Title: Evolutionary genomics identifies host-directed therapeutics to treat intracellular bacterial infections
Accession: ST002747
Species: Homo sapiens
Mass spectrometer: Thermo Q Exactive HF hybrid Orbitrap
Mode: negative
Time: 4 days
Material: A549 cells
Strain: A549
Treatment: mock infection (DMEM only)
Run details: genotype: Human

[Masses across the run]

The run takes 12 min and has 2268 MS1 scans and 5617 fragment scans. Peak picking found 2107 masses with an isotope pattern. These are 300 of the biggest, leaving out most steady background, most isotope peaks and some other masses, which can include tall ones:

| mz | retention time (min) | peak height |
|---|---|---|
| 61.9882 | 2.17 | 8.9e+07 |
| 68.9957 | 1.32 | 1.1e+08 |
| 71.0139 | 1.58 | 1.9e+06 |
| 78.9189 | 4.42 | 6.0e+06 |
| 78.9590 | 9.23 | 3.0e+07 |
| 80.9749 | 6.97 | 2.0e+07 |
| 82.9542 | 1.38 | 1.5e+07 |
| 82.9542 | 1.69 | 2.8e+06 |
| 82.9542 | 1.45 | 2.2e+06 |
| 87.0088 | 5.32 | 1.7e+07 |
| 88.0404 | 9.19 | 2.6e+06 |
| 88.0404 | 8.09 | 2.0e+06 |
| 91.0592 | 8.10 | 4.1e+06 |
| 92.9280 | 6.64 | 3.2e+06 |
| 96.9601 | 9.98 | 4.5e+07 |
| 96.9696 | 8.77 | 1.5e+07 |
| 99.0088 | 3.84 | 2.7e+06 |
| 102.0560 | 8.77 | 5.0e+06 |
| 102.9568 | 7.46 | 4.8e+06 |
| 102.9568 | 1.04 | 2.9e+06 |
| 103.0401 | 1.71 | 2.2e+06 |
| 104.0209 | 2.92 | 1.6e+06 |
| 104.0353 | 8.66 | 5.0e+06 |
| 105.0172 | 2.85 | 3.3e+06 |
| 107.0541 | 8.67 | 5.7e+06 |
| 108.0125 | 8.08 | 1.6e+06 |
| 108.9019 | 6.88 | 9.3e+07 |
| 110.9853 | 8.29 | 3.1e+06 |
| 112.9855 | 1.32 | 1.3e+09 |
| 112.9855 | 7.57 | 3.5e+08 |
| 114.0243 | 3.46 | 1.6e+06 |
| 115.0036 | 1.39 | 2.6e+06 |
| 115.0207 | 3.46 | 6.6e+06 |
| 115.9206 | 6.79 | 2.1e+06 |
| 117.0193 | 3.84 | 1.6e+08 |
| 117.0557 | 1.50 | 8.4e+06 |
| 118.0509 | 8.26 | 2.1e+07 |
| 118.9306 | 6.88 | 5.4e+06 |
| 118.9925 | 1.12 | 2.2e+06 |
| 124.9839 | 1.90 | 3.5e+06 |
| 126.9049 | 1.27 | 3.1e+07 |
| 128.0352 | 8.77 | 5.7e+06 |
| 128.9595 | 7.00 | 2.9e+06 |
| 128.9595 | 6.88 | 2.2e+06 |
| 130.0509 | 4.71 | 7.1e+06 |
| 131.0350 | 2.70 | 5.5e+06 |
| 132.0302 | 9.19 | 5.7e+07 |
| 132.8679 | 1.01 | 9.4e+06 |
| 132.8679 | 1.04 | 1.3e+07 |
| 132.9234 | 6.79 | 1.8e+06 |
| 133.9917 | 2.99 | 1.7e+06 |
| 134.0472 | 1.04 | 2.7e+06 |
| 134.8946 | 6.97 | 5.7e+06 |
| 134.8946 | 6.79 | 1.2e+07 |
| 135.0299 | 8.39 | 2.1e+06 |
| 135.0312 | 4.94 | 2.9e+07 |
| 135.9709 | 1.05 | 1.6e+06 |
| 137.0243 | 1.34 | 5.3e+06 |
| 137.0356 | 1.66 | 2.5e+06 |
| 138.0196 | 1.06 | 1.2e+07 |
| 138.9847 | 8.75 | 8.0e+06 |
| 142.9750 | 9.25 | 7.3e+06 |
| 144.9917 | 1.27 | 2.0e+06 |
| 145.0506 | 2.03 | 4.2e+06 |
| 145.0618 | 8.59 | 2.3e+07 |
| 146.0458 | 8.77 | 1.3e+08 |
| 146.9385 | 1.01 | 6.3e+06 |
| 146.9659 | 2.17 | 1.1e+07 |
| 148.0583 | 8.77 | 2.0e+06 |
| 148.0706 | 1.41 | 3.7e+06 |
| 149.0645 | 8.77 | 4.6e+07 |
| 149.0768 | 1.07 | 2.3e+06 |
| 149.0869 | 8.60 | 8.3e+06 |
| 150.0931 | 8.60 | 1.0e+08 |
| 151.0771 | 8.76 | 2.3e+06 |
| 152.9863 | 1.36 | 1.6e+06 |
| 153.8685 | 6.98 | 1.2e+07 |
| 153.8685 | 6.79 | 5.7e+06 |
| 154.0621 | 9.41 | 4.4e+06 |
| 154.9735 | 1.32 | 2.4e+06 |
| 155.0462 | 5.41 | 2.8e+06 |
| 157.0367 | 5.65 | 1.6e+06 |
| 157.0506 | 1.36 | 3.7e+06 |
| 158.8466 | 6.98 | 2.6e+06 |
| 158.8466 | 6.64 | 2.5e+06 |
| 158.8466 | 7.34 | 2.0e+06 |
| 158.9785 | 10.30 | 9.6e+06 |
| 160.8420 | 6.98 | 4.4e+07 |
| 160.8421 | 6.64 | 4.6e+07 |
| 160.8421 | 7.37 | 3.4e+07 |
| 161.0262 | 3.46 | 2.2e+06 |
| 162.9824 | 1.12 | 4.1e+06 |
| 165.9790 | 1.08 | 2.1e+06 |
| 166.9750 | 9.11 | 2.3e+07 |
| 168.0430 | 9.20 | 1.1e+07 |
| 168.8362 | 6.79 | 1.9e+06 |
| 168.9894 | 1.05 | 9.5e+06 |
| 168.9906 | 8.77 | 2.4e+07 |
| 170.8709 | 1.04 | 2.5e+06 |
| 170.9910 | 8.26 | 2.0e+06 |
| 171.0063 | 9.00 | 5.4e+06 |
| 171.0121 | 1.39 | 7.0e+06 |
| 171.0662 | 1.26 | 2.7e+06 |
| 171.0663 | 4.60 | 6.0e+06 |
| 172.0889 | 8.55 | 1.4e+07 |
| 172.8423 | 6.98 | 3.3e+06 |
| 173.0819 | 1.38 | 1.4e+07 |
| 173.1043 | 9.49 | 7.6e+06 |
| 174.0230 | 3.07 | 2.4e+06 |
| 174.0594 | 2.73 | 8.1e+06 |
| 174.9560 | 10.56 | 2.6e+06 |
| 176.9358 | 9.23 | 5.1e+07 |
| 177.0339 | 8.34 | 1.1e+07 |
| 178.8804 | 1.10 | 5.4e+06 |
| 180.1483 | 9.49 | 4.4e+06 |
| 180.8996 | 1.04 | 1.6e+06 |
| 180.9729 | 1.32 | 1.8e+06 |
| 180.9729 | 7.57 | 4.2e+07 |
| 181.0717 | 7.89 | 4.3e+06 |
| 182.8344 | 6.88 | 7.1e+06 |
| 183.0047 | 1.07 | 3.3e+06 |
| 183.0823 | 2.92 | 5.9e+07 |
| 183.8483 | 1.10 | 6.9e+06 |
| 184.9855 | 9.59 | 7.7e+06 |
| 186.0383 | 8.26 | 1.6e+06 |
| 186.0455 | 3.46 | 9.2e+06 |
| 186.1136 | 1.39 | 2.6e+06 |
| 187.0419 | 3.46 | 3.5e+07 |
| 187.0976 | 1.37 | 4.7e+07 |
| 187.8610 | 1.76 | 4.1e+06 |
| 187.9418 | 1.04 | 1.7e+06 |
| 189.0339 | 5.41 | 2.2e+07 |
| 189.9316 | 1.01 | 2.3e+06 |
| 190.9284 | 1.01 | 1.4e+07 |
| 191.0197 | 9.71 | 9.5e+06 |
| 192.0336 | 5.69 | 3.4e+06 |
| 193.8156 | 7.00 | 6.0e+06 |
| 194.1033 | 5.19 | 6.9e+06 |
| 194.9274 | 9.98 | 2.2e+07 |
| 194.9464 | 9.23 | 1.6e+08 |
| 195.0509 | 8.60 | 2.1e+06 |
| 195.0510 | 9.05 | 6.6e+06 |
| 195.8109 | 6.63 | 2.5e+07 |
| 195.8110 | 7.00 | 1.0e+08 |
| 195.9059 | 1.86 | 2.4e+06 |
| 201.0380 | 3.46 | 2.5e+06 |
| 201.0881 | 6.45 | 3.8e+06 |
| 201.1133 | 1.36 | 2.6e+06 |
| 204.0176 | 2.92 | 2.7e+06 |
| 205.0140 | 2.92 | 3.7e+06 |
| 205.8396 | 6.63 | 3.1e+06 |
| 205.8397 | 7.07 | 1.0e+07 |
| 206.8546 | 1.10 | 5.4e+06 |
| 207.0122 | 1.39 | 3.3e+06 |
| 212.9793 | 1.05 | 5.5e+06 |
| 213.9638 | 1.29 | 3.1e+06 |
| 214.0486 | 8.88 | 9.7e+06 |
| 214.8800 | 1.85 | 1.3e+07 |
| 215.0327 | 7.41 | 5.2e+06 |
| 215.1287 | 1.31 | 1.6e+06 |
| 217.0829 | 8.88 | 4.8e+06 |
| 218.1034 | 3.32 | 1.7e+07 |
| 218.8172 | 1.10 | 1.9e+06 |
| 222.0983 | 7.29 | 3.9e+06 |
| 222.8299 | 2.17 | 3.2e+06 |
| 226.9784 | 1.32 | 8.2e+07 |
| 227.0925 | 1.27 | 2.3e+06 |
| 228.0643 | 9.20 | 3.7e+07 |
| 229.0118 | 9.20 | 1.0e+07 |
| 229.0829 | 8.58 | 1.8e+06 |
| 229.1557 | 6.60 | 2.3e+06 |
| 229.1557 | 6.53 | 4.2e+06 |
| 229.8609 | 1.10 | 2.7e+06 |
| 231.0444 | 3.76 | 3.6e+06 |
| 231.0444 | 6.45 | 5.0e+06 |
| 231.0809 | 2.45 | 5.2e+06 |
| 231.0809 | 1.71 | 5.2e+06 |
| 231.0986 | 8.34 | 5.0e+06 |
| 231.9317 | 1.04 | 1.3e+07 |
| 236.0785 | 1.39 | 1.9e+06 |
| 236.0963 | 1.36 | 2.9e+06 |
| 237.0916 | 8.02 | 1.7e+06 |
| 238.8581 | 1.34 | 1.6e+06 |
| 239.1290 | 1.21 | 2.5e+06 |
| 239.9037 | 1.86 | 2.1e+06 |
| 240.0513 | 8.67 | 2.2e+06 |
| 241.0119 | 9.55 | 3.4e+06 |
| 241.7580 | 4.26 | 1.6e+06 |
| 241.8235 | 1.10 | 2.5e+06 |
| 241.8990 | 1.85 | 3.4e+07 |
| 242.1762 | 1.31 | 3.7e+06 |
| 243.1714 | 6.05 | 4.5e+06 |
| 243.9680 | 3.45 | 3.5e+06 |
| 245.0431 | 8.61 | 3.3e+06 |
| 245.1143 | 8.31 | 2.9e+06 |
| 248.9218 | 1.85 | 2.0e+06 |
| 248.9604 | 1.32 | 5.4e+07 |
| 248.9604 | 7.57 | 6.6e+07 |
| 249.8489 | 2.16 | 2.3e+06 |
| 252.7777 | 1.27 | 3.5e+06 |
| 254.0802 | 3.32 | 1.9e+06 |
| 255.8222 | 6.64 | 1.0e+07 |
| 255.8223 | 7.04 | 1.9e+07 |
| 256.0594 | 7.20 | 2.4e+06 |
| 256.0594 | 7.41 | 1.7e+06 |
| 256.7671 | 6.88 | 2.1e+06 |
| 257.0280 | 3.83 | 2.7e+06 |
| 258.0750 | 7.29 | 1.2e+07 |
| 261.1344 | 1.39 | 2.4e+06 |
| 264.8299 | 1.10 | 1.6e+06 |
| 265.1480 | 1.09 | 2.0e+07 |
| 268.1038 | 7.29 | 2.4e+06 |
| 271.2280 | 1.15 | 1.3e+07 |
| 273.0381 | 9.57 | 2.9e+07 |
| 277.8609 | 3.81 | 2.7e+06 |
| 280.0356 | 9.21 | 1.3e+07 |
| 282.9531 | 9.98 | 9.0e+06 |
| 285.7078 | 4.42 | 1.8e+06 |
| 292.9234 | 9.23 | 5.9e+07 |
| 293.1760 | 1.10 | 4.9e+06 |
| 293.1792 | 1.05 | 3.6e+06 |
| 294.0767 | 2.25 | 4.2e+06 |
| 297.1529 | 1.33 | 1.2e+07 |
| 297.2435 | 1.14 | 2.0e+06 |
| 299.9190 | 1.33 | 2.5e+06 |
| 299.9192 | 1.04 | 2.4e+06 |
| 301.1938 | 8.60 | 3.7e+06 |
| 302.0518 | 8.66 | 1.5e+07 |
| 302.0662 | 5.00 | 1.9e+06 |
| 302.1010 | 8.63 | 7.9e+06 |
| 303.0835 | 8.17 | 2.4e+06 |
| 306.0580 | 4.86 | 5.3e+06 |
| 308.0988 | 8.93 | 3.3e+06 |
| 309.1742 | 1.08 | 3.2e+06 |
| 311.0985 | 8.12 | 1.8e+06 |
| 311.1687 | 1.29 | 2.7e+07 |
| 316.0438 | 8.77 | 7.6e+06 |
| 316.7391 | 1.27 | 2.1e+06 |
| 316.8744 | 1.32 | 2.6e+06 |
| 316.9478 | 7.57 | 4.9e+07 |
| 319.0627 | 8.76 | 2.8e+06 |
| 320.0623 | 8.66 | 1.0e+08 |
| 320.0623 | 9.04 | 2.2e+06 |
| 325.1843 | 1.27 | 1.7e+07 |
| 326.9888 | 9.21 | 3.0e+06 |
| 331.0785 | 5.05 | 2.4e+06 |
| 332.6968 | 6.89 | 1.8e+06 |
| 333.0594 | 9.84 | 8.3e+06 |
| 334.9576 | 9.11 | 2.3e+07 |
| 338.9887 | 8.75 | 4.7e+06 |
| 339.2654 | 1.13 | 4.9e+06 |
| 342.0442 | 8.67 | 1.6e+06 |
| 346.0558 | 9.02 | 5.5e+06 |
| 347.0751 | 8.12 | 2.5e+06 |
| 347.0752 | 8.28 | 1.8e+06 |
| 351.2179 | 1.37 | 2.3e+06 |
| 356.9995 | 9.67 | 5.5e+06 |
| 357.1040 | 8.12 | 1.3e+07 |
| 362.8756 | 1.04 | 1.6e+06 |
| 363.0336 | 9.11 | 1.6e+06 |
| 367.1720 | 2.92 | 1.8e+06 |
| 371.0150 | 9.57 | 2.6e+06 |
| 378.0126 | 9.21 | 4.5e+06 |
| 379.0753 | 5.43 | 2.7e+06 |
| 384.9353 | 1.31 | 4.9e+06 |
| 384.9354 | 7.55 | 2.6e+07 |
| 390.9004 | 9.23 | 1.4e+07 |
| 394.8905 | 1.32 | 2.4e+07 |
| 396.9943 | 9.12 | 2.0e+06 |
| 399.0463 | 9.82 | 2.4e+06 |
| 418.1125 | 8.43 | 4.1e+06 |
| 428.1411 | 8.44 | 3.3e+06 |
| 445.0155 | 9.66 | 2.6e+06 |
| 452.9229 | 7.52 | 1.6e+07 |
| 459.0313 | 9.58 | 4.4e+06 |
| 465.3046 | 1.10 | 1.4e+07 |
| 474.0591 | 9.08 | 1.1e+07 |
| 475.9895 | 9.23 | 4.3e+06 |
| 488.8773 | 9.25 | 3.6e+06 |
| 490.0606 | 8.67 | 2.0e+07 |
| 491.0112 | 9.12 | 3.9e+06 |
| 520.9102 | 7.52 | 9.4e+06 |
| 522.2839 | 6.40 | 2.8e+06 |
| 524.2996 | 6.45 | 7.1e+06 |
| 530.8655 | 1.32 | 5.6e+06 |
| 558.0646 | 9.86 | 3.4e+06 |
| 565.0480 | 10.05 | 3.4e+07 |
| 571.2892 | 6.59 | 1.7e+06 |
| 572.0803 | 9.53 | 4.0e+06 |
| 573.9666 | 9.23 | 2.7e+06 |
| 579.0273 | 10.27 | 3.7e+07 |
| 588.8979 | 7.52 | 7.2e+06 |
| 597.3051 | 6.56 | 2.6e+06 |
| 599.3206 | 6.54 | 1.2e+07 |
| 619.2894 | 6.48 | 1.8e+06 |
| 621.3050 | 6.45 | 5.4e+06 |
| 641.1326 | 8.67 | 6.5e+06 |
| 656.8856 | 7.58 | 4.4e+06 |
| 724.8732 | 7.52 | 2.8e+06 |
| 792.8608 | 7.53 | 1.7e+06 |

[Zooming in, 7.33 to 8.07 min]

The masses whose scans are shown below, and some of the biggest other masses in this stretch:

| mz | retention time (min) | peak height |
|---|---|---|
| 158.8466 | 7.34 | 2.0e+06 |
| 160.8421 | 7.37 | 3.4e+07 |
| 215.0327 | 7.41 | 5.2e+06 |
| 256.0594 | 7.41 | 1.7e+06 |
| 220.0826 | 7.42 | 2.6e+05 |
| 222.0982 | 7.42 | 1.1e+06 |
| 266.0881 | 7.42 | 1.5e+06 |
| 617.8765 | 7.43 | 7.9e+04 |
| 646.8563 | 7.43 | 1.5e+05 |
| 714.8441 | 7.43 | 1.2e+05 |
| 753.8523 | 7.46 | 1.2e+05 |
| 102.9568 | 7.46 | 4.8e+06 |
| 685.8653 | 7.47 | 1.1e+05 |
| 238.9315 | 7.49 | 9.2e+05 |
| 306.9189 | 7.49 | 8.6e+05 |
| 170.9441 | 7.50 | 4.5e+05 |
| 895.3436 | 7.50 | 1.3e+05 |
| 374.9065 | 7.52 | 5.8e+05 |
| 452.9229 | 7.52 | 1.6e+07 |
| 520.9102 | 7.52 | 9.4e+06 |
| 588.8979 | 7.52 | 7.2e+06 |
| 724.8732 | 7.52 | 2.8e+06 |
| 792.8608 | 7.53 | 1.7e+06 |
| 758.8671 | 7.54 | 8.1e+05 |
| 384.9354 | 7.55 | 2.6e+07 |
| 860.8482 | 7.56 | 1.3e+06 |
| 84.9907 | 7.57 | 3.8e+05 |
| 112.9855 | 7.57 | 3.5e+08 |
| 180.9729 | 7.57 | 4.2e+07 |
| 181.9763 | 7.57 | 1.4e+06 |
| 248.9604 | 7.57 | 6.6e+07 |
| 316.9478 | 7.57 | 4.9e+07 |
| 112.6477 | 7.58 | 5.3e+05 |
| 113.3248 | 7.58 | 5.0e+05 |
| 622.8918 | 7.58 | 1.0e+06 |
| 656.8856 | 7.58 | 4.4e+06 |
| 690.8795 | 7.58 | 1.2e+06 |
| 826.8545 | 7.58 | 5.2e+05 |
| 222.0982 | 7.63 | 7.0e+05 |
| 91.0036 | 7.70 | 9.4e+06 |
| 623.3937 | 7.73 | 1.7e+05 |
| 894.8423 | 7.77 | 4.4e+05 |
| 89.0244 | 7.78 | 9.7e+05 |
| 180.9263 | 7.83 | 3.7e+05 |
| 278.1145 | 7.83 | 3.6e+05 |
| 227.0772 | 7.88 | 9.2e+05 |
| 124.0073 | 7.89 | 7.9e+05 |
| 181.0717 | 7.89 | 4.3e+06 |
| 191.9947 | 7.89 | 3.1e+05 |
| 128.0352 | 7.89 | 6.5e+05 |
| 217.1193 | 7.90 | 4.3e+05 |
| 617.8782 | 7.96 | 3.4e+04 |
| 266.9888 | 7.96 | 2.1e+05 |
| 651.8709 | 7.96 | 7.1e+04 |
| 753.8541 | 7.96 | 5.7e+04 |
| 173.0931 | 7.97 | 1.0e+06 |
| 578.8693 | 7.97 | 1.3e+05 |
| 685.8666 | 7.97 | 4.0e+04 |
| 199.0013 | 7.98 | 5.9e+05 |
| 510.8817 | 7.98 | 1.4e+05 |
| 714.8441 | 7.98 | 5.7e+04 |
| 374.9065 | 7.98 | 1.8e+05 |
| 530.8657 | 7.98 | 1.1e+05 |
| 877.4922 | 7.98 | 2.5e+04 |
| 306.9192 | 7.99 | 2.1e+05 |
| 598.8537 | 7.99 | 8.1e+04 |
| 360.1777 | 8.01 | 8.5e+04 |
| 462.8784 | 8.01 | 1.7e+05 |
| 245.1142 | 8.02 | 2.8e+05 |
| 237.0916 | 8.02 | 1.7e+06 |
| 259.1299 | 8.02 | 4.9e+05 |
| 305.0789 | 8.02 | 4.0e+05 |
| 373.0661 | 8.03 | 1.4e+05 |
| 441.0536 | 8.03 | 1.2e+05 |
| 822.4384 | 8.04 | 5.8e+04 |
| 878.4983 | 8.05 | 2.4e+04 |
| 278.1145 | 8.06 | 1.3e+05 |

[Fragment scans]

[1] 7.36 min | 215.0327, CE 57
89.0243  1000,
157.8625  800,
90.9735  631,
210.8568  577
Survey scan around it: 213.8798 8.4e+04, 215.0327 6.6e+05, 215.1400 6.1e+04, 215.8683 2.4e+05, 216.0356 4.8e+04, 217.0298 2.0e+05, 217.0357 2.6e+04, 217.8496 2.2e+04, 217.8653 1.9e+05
Tentative composition C5H12O7P-.

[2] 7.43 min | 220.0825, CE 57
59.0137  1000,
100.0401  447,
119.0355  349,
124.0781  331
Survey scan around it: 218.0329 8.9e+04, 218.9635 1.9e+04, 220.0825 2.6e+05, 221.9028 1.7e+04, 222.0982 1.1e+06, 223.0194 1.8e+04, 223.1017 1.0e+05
Ion formula C8H14NO6-; adduct and structure open. Confidence 1.00. Class: Organooxygen compounds.
Peak formulas, by exact mass: 119.0355 = C4H7O4-; 100.0401 = C4H6NO2-; 59.0137 = C2H3O2-

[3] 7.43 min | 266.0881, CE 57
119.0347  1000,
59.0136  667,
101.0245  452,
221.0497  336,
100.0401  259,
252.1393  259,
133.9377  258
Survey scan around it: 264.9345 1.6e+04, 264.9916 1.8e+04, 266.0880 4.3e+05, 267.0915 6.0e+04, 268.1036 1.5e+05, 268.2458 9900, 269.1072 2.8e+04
Elutes with scan 2, and together they fit one molecule, C8H15NO6, as [M-H]- there and [M+HCOO]- here. That would make the ion C9H16NO8-.
Peak formulas, by exact mass: 119.0347 = C4H7O4-; 101.0245 = C4H5O3-; 100.0401 = C4H6NO2-; 59.0136 = C2H3O2-

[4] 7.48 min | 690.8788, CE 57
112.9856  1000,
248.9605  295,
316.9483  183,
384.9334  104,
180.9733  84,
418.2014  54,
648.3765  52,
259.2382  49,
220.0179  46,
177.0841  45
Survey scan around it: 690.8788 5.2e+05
Likely inorganic or metal-containing ion. Confidence 0.80.

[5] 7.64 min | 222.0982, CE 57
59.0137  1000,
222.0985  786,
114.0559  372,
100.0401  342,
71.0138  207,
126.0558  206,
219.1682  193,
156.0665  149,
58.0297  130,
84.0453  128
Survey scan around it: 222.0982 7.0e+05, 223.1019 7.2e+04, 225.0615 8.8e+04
Likely formula C8H17NO6 ([M-H]-, ion C8H16NO6-). Confidence 0.96. Class: Organooxygen compounds.
Peak formulas, by exact mass: 222.0985 = C8H16NO6- precursor; 156.0665 = C7H10NO3-; 126.0558 = C6H8NO2-; 114.0559 = C5H8NO2-; 100.0401 = C4H6NO2-; 84.0453 = C4H6NO-; 71.0138 = C3H3O2-; 59.0137 = C2H3O2-; 58.0297 = C2H4NO-
Structure candidates for C8H17NO6 [M-H]-, most likely first: 41% N-(1,3,4,5,6-pentahydroxyhexan-2-yl)acetamide, CC(=O)NC(CO)C(O)C(O)C(O)CO; 3% N-[(2S,3R,4R,5R)-2,3,4,5,6-pentahydroxyhexyl]acetamide, CC(=O)NCC(O)C(O)C(O)C(O)CO; 3% CC(=O)NC(CO)C(O)C(CO)OCO; 53% not listed

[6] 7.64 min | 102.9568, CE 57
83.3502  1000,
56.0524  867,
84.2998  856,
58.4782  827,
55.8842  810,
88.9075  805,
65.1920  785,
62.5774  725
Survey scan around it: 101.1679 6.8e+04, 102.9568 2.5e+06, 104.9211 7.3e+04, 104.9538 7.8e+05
Likely inorganic or metal-containing ion. A better scan would help confirm this. Confidence 0.78.

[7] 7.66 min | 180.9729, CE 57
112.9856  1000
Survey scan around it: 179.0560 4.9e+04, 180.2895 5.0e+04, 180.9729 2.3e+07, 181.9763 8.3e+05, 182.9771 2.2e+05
Probably not a sample metabolite as such: salt cluster ion, C3H3O6Na2-. A better scan would help confirm this. Confidence 0.95.

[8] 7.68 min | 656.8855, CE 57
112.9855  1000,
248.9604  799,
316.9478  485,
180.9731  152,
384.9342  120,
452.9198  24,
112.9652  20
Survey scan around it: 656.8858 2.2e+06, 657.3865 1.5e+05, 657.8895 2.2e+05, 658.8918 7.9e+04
Likely inorganic or metal-containing ion. Confidence 0.80.

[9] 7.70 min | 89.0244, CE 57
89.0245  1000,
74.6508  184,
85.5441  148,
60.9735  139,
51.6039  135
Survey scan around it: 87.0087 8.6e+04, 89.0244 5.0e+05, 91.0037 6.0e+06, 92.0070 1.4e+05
Ion formula C3H5O3-; adduct and structure open. A better scan would help confirm this.

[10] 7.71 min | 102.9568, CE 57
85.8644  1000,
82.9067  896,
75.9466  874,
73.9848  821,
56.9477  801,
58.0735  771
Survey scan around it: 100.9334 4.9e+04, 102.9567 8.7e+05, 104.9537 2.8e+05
Likely inorganic or metal-containing ion. Confidence 0.65.

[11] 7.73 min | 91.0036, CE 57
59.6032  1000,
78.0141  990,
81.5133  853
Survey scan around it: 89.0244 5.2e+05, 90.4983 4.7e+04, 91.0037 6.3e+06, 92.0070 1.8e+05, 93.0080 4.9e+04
Tentative composition C2H3O4-. A better scan would help confirm this. Some main peaks are unassigned, so the spectrum may be mixed.

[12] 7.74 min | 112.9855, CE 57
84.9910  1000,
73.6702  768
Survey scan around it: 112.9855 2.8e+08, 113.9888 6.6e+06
Likely formula C2HF3O2 ([M-H]-, ion C2F3O2-). A better scan would help confirm this. Confidence 0.76.
Peak formulas, by exact mass: 84.9910 = CF3O-
Structure candidates for C2HF3O2 [M-H]-, most likely first: 25% Trifluoroacetic acid, O=C(O)C(F)(F)F; 75% not listed

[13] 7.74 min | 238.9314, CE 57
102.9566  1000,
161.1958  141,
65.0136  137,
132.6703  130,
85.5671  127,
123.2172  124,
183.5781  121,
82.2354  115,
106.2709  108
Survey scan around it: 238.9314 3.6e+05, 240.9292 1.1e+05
Probably not a sample metabolite as such: salt cluster ion, C3H3O6ClNa3-. A better scan would help confirm this. Confidence 0.95.

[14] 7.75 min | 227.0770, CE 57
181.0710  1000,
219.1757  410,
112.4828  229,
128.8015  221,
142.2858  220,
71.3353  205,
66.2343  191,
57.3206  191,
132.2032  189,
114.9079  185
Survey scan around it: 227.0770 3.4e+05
Ion formula C7H15O8-; adduct and structure open. Some main peaks are unassigned, so the spectrum may be mixed.

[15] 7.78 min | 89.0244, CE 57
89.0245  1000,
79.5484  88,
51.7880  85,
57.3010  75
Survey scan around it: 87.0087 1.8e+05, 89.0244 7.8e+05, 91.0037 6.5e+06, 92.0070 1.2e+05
Ion formula C3H5O3-; adduct and structure open. A better scan would help confirm this.

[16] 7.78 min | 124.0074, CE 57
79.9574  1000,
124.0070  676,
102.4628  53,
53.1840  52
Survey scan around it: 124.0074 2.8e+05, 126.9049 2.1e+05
Likely formula C2H7NO3S ([M-H]-, ion C2H6NO3S-). A better scan would help confirm this. Confidence 0.92.
Structure candidates for C2H7NO3S [M-H]-, most likely first: 40% Taurine, NCCS(=O)(=O)O; 3% dimethylsulfamic acid, CN(C)S(=O)(=O)O; 57% not listed

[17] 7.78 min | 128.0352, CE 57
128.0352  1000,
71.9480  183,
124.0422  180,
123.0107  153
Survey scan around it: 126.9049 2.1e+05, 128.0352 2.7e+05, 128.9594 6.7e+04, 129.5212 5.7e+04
Ion formula C5H6NO3-; adduct and structure open.

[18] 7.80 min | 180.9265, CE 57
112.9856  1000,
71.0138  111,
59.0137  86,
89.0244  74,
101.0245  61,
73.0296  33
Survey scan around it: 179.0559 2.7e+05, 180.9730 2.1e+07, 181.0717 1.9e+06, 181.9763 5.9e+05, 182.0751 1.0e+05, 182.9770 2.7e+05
Not annotated. The spectrum may be mixed.

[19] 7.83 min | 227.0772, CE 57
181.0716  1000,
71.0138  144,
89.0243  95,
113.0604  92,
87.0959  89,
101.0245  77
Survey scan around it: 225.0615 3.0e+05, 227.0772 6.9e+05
Ion formula C7H15O8-; adduct and structure open. Confidence 1.00. Class: Organooxygen compounds.
Peak formulas, by exact mass: 181.0716 = C6H13O6-; 113.0604 = C6H9O2-; 101.0245 = C4H5O3-; 89.0243 = C3H5O3-; 71.0138 = C3H3O2-

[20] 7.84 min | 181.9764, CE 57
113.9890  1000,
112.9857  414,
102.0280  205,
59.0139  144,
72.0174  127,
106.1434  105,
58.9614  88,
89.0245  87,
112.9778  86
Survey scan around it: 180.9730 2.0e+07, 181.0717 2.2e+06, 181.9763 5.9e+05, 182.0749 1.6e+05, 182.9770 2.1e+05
No annotation.

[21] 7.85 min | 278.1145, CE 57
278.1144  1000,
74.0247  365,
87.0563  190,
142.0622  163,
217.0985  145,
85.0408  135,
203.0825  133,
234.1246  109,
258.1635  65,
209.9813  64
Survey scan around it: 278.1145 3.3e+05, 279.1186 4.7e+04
[M-H]- of C13H17N3O4; a weak lead is Phe-Gly-Gly, NC(Cc1ccccc1)C(=O)NCC(=O)NCC(=O)O or something close to it. Confidence 0.70.
Peak formulas, by exact mass: 278.1144 = C13H16N3O4- precursor; 234.1246 = C12H16N3O2-; 217.0985 = C12H13N2O2-; 203.0825 = C11H11N2O2-; 142.0622 = C5H8N3O2-; 87.0563 = C3H7N2O-; 85.0408 = C3H5N2O-; 74.0247 = C2H4NO2-

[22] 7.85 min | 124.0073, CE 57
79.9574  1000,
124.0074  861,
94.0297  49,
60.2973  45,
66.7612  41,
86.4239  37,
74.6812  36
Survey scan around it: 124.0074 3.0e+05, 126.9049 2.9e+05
Taurine, NCCS(=O)(=O)O; C2H7NO3S, [M-H]-. No standard was run. Confidence 0.93. Class: Organic sulfonic acids and derivatives.
Structure candidates for C2H7NO3S [M-H]-, most likely first: 93% Taurine, NCCS(=O)(=O)O; 4% dimethylsulfamic acid, CN(C)S(=O)(=O)O; 3% not listed

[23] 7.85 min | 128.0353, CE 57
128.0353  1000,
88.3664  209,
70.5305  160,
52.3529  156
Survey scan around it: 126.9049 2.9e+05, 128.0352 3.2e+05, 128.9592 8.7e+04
Ion formula C5H6NO3-; adduct and structure open. A better scan would help confirm this.

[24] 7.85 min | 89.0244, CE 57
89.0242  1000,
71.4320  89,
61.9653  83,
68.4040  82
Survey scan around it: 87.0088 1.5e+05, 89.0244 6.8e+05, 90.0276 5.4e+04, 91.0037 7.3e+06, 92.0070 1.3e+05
Ion formula C3H5O3-; adduct and structure open. A better scan would help confirm this.

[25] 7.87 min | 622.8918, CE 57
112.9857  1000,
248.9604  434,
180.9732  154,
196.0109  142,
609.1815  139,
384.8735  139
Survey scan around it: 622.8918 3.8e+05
Likely inorganic or metal-containing ion. Confidence 0.80.

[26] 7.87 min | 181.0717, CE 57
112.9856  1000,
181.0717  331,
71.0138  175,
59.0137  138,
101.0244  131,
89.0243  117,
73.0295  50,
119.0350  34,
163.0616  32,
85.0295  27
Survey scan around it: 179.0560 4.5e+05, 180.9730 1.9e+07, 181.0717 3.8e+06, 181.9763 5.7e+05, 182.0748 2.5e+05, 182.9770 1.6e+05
[M-H]- of C6H14O6; probably Mannitol, OCC(O)C(O)C(O)C(O)CO or a near isomer. Some main peaks are unassigned, so the spectrum may be mixed. The spectrum may be mixed.

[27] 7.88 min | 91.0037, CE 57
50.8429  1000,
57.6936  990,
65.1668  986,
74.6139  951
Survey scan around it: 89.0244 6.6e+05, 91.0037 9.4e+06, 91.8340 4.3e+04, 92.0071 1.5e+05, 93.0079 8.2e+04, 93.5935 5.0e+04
Tentative composition C2H3O4-. A better scan would help confirm this. Some main peaks are unassigned, so the spectrum may be mixed.

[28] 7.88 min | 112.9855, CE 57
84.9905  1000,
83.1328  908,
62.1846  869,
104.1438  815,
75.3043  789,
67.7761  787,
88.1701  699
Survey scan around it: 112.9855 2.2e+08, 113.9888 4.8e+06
Ion formula C2F3O2-; adduct and structure open. A better scan would help confirm this. Some main peaks are unassigned, so the spectrum may be mixed.

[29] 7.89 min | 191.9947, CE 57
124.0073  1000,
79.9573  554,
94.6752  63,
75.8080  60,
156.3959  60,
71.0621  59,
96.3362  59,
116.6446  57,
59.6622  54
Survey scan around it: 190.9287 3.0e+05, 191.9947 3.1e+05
Elutes with scan 22, and the two masses fit one molecule, C2H7NO3S, as [M-H]- there and [M-H+HCOONa]- here. The ion is then C3H7NNaO5S-.
Peak formulas, by exact mass: 124.0073 = C2H6NO3S-

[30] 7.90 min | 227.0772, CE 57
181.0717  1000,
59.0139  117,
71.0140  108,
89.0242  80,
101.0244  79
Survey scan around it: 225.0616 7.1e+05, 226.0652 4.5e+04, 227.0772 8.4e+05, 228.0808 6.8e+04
Appears at about the same time as scan 26, and together they fit one molecule, C6H14O6, as [M-H]- there and [M+HCOO]- here. So this ion is probably C7H15O8-.
Peak formulas, by exact mass: 181.0717 = C6H13O6-; 101.0244 = C4H5O3-; 89.0242 = C3H5O3-; 71.0140 = C3H3O2-; 59.0139 = C2H3O2-

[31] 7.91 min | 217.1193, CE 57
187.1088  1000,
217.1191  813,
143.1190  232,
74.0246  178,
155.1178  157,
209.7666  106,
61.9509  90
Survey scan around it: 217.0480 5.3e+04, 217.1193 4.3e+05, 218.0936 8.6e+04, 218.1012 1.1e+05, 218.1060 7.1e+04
Likely formula C9H18N2O4 ([M-H]-, ion C9H17N2O4-). Confidence 0.96. Class: Carboxylic acids and derivatives.
Peak formulas, by exact mass: 217.1191 = C9H17N2O4- precursor; 187.1088 = C8H15N2O3-; 143.1190 = C7H15N2O-; 74.0246 = C2H4NO2-
Structure candidates for C9H18N2O4 [M-H]-, most likely first: 16% Leu-Ser, CC(C)CC(N)C(=O)NC(CO)C(=O)O; 11% isoleucylserine, CCC(C)C(N)C(=O)NC(CO)C(=O)O; 73% not listed

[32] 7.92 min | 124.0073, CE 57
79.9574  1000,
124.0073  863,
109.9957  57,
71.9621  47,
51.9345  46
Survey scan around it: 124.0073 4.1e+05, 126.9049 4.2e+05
Likely formula C2H7NO3S ([M-H]-, ion C2H6NO3S-). Confidence 0.98.
Structure candidates for C2H7NO3S [M-H]-, most likely first: 44% Taurine, NCCS(=O)(=O)O; 56% not listed

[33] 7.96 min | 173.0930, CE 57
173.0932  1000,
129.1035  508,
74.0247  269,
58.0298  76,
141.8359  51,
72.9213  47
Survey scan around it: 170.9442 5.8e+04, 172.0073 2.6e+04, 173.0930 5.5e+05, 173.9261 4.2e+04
Likely formula C7H14N2O3 ([M-H]-, ion C7H13N2O3-). Confidence 1.00. Class: Carboxylic acids and derivatives.
Peak formulas, by exact mass: 173.0932 = C7H13N2O3- precursor; 129.1035 = C6H13N2O-; 74.0247 = C2H4NO2-; 58.0298 = C2H4NO-
Structure candidates for C7H14N2O3 [M-H]-, most likely first: 46% val-gly, CC(C)C(N)C(=O)NCC(=O)O; 54% not listed

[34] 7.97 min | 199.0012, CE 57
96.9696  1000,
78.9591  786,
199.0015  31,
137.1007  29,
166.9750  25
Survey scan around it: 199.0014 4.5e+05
Likely formula C4H9O7P ([M-H]-, ion C4H8O7P-). Confidence 1.00.
Peak formulas, by exact mass: 199.0015 = C4H8O7P- precursor; 96.9696 = H2O4P-; 78.9591 = O3P-
Structure candidates for C4H9O7P [M-H]-, most likely first: 11% COC(=O)C(O)COP(=O)(O)O (in silico); 10% Erythrose 4-phosphate, O=CC(O)C(O)COP(=O)(O)O; 5% COC(COP(=O)(O)O)C(=O)O (in silico); 74% not listed

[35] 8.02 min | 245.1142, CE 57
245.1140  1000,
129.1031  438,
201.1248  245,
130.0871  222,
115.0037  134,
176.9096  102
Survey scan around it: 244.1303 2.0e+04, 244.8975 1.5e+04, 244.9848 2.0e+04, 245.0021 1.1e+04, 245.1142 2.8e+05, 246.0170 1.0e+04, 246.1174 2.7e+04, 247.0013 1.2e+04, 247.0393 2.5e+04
Likely formula C10H18N2O5 ([M-H]-, ion C10H17N2O5-). Confidence 0.91. Class: Carboxylic acids and derivatives.
Peak formulas, by exact mass: 245.1140 = C10H17N2O5- precursor; 201.1248 = C9H17N2O3-; 130.0871 = C6H12NO2-; 129.1031 = C6H13N2O-; 115.0037 = C4H3O4-

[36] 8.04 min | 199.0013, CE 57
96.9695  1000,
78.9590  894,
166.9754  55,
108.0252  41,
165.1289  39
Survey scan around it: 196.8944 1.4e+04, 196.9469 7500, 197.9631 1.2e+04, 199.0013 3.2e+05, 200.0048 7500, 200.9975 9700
Likely formula C4H9O7P ([M-H]-, ion C4H8O7P-). Confidence 1.00.
Peak formulas, by exact mass: 166.9754 = C3H4O6P-; 96.9695 = H2O4P-; 78.9590 = O3P-
Structure candidates for C4H9O7P [M-H]-, most likely first: 11% COC(=O)C(O)COP(=O)(O)O (in silico); 10% Erythrose 4-phosphate, O=CC(O)C(O)COP(=O)(O)O; 5% COC(COP(=O)(O)O)C(=O)O (in silico); 74% not listed

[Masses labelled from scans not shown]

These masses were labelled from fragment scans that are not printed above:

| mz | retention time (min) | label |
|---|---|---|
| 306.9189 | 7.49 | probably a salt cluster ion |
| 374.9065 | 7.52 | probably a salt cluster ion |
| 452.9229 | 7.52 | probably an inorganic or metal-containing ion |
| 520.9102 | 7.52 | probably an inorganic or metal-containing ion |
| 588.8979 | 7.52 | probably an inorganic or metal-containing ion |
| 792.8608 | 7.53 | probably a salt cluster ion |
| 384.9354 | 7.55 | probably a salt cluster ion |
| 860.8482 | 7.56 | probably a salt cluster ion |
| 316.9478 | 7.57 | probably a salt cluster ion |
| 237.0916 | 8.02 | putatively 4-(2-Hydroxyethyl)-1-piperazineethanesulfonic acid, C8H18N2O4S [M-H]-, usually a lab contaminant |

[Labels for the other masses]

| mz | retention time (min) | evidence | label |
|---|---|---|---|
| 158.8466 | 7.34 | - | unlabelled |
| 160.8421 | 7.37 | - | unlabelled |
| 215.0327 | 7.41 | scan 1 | tentatively C5H12O7P- |
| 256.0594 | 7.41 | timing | probably [M+Cl]- of the molecule that gives 266.0881 (C8H15NO6) |
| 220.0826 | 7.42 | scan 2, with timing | probably [M-H]- of the molecule that gives 266.0881 (C8H15NO6) |
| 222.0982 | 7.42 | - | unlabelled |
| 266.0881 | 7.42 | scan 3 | C9H16NO8-, which with 220.0826 and 256.0594 fits [M+HCOO]- of C8H15NO6 |
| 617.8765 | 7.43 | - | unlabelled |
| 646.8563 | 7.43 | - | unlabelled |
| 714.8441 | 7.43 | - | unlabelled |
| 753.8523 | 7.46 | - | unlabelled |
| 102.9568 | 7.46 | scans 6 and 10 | probably an inorganic or metal-containing ion |
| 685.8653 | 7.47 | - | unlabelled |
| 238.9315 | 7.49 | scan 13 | probably a salt cluster ion |
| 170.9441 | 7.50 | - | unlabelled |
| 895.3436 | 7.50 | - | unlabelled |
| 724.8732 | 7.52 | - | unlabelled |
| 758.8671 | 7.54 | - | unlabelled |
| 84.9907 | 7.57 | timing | probably an in-source fragment of the molecule that gives 112.9855 (C2HF3O2) |
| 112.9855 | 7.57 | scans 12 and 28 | probably C2HF3O2 [M-H]- |
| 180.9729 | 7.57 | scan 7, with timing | probably [M-H+HCOONa]- of the molecule that gives 112.9855 (C2HF3O2) |
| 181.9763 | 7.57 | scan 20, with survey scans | probably an isotope peak of 180.9729 |
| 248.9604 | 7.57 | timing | probably [2M+Na-2H]- of the molecule that gives 112.9855 (C2HF3O2) |
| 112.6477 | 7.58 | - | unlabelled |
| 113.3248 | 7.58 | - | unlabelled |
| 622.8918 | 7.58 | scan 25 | probably an inorganic or metal-containing ion |
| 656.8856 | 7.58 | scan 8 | probably an inorganic or metal-containing ion |
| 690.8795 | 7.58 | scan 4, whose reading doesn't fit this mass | unlabelled |
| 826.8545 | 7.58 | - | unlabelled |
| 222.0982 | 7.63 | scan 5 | probably C8H17NO6 [M-H]- |
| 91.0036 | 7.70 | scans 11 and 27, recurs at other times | tentatively C2H3O4- (the spectrum may be mixed) (perhaps background, or a peak's tail) |
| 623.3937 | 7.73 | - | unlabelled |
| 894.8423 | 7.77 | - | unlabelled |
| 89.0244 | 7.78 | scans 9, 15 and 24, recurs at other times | probably C3H5O3- (perhaps background, or a peak's tail) |
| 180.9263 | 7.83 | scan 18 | unlabelled |
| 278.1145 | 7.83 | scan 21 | tentatively Phe-Gly-Gly or an isomer, C13H17N3O4 [M-H]- |
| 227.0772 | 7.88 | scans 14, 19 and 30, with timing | probably [M+HCOO]- of the molecule that gives 181.0717 (likely Mannitol or an isomer) |
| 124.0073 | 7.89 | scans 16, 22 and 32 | Taurine, C2H7NO3S [M-H]- |
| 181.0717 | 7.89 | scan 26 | likely Mannitol or an isomer, C6H14O6 [M-H]- (the spectrum may be mixed) |
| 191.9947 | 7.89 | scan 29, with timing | probably [M-H+HCOONa]- of the molecule that gives 124.0073 (Taurine) |
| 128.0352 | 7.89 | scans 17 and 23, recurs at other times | probably C5H6NO3- (perhaps background, or a peak's tail) |
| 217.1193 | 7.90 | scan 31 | probably C9H18N2O4 [M-H]- |
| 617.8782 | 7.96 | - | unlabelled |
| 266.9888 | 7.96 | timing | probably [M-H+HCOONa]- of the molecule that gives 199.0013 (C4H9O7P) |
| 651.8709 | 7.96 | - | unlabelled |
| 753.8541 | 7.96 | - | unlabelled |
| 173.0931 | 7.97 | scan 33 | probably C7H14N2O3 [M-H]- |
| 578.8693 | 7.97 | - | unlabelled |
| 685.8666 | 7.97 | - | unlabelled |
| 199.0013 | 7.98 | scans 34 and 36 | probably C4H9O7P [M-H]- |
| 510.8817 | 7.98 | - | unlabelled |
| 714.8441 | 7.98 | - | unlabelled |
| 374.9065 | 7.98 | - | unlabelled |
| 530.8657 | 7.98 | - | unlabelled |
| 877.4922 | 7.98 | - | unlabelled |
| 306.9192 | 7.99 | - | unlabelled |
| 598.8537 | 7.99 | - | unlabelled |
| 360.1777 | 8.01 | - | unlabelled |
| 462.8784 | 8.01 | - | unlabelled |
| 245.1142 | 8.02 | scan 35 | probably C10H18N2O5 [M-H]- |
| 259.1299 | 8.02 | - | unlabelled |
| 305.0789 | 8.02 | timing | probably [M-H+HCOONa]- of the molecule that gives 237.0916 (C8H18N2O4S), usually a lab contaminant |
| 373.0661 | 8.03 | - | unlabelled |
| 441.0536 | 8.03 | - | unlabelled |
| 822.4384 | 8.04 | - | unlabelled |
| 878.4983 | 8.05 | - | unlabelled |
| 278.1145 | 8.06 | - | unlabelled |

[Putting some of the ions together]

- At 7.42 min, 3 masses probably come from one molecule, C8H15NO6: 266.0881 [M+HCOO]-, 220.0826 [M-H]- and 256.0594 [M+Cl]-.
- At 7.57 min, 4 masses probably come from one molecule, C2HF3O2: 112.9855 [M-H]-, 180.9729 [M-H+HCOONa]-, 248.9604 [2M+Na-2H]- and 84.9907 fragment.
- At 7.89 min, 2 masses probably come from one molecule, likely Mannitol or an isomer (C6H14O6): 181.0717 [M-H]- and 227.0772 [M+HCOO]-.
- At 7.89 min, 2 masses probably come from one molecule, Taurine (C2H7NO3S): 124.0073 [M-H]- and 191.9947 [M-H+HCOONa]-.
- At 7.98 min, 2 masses probably come from one molecule, C4H9O7P: 199.0013 [M-H]- and 266.9888 [M-H+HCOONa]-.
- At 8.02 min, 2 masses probably come from one molecule, putatively 4-(2-Hydroxyethyl)-1-piperazineethanesulfonic acid (C8H18N2O4S), usually a lab contaminant: 237.0916 [M-H]- and 305.0789 [M-H+HCOONa]-.